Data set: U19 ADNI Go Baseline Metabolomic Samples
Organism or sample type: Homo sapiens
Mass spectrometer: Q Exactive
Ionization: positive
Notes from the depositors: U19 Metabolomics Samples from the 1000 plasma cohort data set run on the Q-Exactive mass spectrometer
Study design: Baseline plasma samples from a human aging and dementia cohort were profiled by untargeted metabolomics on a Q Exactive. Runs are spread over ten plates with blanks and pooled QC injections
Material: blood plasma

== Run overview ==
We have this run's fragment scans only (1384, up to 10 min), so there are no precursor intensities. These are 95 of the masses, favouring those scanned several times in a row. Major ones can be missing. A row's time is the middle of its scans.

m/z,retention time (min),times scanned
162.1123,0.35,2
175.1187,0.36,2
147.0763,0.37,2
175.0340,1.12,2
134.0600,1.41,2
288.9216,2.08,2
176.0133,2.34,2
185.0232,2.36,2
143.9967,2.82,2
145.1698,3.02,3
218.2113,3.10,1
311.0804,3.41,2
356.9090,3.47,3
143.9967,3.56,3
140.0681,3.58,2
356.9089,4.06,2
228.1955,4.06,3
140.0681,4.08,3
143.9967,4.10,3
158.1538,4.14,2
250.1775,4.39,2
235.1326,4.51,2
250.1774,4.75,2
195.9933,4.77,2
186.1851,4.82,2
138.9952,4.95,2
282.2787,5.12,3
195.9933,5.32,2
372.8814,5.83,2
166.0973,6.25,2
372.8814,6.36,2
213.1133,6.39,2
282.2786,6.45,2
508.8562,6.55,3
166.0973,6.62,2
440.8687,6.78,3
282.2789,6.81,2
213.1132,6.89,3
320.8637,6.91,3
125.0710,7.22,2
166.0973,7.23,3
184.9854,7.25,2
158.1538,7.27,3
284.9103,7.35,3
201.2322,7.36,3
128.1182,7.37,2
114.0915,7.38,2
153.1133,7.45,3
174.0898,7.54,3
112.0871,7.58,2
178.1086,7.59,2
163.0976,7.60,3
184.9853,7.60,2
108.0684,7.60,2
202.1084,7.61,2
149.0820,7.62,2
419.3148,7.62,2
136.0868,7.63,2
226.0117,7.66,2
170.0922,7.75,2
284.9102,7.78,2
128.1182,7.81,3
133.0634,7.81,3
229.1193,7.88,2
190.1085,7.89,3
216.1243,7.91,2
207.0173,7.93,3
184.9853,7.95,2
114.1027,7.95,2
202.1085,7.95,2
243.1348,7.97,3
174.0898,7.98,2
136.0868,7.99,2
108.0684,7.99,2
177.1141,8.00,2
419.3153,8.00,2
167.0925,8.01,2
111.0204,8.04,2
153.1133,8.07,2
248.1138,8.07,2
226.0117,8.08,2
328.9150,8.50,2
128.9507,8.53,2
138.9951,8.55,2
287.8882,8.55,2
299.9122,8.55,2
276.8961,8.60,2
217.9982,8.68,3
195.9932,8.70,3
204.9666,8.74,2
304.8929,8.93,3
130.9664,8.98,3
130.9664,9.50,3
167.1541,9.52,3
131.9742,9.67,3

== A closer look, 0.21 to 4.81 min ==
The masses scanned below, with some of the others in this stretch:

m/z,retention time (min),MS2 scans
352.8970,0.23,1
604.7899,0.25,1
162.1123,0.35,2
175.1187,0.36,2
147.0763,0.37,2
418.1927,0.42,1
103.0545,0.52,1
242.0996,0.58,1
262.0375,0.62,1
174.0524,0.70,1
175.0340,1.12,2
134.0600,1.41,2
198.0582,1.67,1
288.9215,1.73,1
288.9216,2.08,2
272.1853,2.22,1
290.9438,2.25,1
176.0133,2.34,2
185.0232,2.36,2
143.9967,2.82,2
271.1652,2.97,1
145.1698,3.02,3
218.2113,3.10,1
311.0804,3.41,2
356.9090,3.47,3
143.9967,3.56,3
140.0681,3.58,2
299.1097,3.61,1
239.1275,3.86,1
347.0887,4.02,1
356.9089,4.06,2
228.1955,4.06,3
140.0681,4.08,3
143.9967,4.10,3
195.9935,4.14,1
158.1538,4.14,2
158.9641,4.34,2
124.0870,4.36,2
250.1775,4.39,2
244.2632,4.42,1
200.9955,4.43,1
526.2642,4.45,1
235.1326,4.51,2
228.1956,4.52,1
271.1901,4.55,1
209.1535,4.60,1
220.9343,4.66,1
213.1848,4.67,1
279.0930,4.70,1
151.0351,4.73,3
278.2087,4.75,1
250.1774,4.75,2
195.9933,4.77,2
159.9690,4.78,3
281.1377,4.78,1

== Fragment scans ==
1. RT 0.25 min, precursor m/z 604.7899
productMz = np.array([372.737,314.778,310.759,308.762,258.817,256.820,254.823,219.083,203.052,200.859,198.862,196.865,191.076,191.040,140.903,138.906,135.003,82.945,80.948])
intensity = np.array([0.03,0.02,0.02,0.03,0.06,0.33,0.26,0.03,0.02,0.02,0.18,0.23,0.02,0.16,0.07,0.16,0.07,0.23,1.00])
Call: Reads as inorganic or metal-containing ion. (p = 0.80)

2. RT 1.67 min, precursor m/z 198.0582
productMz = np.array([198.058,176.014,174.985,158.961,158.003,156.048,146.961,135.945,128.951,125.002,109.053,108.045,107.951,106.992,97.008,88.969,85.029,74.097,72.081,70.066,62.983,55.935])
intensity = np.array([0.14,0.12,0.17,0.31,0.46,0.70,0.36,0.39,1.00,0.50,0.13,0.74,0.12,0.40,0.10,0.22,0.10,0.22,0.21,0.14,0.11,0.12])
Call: Best ion formula, uncertain: C9H12NO2S+. Some main peaks are unassigned, so the spectrum may be mixed.

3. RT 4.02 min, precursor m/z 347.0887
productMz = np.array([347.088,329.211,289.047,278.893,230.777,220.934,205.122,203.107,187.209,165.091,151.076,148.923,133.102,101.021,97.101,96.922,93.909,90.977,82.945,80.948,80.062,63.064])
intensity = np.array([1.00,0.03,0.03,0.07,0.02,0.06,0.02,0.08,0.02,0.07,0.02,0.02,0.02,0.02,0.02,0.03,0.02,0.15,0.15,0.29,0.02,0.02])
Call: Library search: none. No formula scored well. Low-mass fragments fit 151.076 C9H11O2+, 133.102 C10H13+, 97.101 C7H13+.

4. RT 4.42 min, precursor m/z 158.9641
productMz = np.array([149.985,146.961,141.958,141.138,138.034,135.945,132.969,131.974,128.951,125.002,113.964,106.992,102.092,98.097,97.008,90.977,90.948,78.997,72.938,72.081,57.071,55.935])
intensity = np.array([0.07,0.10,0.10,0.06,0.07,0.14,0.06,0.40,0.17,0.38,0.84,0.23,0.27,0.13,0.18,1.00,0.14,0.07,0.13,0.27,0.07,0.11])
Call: Reads as salt cluster ion. (p = 0.80)

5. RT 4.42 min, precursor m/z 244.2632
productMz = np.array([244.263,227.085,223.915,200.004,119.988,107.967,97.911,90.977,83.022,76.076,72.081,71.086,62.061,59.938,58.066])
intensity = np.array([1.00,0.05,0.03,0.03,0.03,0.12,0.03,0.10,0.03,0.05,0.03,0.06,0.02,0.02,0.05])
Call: Likely formula C15H33NO ([M+H]+, ion C15H34NO+).

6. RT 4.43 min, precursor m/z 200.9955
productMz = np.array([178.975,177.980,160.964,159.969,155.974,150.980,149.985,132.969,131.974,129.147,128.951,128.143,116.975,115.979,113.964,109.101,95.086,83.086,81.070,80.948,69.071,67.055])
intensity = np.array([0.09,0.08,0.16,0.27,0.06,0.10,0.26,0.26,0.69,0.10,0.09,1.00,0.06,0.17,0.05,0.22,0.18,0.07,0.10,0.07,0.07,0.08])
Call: Reads as inorganic or metal-containing ion. (p = 0.80)

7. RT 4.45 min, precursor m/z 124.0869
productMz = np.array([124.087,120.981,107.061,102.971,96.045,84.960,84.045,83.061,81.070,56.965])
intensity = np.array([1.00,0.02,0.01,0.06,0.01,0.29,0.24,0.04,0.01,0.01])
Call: Best ion formula, uncertain: C6H10N3+. The call may need more than this one scan.

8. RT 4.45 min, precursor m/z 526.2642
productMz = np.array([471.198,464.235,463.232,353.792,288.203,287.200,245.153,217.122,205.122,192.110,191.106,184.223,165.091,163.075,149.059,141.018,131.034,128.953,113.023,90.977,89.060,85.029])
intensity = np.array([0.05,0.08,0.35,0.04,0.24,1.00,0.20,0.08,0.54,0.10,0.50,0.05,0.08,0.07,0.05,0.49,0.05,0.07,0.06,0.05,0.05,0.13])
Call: Likely formula C26H36O10 ([M+NH4]+, ion C26H40NO10+). (p = 0.87). Class: Prenol lipids.
Annotated peaks:
85.029: C4H5O2+
89.060: C4H9O2+
113.023: C5H5O3+
131.034: C5H7O4+
141.018: C6H5O4+
149.059: C9H9O2+
163.075: C10H11O2+
165.091: C10H13O2+
191.106: C12H15O2+
205.122: C13H17O2+
217.122: C14H17O2+
245.153: C16H21O2+
287.200: C19H27O2+
463.232: C25H35O8+

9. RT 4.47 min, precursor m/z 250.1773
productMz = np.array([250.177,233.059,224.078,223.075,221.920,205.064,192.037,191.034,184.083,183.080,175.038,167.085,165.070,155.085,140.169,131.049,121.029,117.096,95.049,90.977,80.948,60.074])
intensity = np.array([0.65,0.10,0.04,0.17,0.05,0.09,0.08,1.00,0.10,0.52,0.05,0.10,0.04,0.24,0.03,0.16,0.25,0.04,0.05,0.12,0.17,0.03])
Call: The ion is C13H25NNaO2+. Another ion of the same compound would help confirm this. Some main peaks are unassigned, so the spectrum may be mixed.

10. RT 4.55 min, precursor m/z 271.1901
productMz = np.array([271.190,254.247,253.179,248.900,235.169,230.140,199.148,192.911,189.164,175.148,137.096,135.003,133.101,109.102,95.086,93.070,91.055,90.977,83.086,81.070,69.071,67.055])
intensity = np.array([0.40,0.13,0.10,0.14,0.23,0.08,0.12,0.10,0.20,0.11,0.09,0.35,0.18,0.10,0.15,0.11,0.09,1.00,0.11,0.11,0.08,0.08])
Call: The ion is C15H27O4+. A better scan would help confirm this.

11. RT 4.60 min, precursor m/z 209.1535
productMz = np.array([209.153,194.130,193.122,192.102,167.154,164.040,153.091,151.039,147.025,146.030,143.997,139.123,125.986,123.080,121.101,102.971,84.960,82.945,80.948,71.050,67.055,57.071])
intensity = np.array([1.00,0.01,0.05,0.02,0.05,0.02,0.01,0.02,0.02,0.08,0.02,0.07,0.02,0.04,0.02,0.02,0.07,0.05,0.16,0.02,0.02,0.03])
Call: The ion is C13H21O2+. A better scan would help confirm this.

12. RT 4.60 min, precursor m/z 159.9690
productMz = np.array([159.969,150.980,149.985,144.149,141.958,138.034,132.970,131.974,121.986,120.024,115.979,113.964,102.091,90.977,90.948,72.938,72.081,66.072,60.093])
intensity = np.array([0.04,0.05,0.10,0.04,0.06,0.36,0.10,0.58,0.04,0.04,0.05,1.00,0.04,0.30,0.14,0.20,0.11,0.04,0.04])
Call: Reads as inorganic or metal-containing ion. (p = 0.80)

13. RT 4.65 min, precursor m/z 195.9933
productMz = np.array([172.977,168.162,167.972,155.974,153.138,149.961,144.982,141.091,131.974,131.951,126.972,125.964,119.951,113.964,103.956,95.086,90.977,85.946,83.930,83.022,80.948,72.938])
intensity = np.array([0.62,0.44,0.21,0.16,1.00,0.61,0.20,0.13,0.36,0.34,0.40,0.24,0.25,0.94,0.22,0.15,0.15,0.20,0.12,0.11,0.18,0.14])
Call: Reads as inorganic or metal-containing ion. (p = 0.80)

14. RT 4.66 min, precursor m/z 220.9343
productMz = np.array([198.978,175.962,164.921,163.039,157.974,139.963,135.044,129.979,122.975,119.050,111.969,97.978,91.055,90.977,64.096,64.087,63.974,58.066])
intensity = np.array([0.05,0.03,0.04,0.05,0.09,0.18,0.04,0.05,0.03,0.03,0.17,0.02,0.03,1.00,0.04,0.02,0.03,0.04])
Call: Reads as inorganic or metal-containing ion. (p = 0.80)

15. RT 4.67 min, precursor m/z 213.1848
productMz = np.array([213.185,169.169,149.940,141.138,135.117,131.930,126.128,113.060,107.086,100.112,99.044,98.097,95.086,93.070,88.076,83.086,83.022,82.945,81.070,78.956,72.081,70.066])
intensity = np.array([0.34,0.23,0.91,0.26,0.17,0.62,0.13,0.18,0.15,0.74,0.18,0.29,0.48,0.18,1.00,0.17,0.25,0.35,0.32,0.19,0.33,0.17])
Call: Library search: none. No formula scored well. Low-mass fragments fit 141.138 C8H17N2+, 113.060 C6H9O2+, 99.044 C5H7O2+, 95.086 C7H11+, 81.070 C6H9+.

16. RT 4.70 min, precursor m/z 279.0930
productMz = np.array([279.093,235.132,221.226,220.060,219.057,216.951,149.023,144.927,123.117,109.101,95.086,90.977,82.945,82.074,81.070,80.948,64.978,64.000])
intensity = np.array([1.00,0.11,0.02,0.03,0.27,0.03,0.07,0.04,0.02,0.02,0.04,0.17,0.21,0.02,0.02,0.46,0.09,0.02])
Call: The ion is C18H16OP+. A better scan would help confirm this. Some main peaks are unassigned, so the spectrum may be mixed.

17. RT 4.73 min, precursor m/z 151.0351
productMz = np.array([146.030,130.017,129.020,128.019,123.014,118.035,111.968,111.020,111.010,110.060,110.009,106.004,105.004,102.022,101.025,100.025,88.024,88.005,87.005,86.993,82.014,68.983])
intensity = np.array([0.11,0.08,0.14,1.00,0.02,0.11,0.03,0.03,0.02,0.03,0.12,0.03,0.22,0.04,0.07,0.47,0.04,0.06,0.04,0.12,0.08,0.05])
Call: Likely magnesium adduct ion: MgC5H7N2O2+. (p = 0.79)

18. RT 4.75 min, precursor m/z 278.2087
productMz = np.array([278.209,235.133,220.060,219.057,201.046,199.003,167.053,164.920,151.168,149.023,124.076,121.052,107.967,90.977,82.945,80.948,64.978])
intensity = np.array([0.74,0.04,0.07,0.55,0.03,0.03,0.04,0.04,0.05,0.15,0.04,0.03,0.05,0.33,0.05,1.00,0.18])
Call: The ion is C15H29NNaO2+. Another ion of the same compound would help confirm this. Some main peaks are unassigned, so the spectrum may be mixed.

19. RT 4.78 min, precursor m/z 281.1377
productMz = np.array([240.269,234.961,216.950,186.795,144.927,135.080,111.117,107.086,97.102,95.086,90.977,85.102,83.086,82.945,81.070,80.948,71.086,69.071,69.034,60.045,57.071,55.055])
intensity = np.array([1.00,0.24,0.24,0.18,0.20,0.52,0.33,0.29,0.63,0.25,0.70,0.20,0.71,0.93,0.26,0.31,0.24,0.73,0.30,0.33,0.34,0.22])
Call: Best ion formula, uncertain: C15H21O5+. A better scan would help confirm this. (p = 0.79).
Annotated peaks:
55.055: C4H7+
57.071: C4H9+
69.034: C4H5O+
69.071: C5H9+
71.086: C5H11+
81.070: C6H9+
83.086: C6H11+
85.102: C6H13+
95.086: C7H11+
97.102: C7H13+
107.086: C8H11+
111.117: C8H15+
135.080: C9H11O+

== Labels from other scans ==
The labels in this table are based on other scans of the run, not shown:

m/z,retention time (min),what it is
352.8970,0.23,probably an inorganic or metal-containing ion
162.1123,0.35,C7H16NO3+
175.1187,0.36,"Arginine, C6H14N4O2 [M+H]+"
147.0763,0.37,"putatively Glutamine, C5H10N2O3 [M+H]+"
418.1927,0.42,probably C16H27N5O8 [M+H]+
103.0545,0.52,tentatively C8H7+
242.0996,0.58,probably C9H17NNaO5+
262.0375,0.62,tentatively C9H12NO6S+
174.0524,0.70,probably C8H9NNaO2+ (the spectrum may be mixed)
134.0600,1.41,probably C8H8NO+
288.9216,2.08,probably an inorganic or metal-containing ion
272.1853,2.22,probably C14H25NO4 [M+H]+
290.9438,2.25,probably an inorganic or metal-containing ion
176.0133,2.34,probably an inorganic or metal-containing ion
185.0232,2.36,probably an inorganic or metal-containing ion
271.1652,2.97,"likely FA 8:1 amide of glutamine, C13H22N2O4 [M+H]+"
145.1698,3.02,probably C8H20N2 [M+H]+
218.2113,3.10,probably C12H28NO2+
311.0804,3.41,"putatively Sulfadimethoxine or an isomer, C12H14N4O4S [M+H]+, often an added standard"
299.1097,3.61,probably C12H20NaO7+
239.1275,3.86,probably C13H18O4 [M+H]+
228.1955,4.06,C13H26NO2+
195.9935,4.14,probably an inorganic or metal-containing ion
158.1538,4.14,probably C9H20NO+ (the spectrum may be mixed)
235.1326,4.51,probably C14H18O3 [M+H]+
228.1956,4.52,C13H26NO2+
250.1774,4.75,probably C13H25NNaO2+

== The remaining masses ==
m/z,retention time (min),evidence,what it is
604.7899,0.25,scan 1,probably an inorganic or metal-containing ion
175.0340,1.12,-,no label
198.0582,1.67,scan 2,tentatively C9H12NO2S+ (the spectrum may be mixed)
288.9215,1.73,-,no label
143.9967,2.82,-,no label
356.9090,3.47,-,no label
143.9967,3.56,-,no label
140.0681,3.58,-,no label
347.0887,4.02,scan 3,no label
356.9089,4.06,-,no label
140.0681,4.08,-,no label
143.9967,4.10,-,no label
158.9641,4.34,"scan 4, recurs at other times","probably a salt cluster ion (perhaps background, or a peak's tail)"
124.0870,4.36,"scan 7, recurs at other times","tentatively C6H10N3+ (perhaps background, or a peak's tail)"
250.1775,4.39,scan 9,probably C13H25NNaO2+ (the spectrum may be mixed)
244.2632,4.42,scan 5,probably C15H33NO [M+H]+
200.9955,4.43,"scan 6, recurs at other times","probably an inorganic or metal-containing ion (perhaps background, or a peak's tail)"
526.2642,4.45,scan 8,probably C26H36O10 [M+NH4]+
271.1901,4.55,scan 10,probably C15H27O4+
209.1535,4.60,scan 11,probably C13H21O2+
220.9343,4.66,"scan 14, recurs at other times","probably an inorganic or metal-containing ion (perhaps background, or a peak's tail)"
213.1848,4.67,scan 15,no label
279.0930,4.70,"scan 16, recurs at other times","probably C18H16OP+ (the spectrum may be mixed) (perhaps background, or a peak's tail)"
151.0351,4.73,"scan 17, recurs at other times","probably a magnesium adduct ion (perhaps background, or a peak's tail)"
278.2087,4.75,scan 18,probably C15H29NNaO2+ (the spectrum may be mixed)
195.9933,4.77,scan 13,probably an inorganic or metal-containing ion
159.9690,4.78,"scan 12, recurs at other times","probably an inorganic or metal-containing ion (perhaps background, or a peak's tail)"
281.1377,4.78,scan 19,tentatively C15H21O5+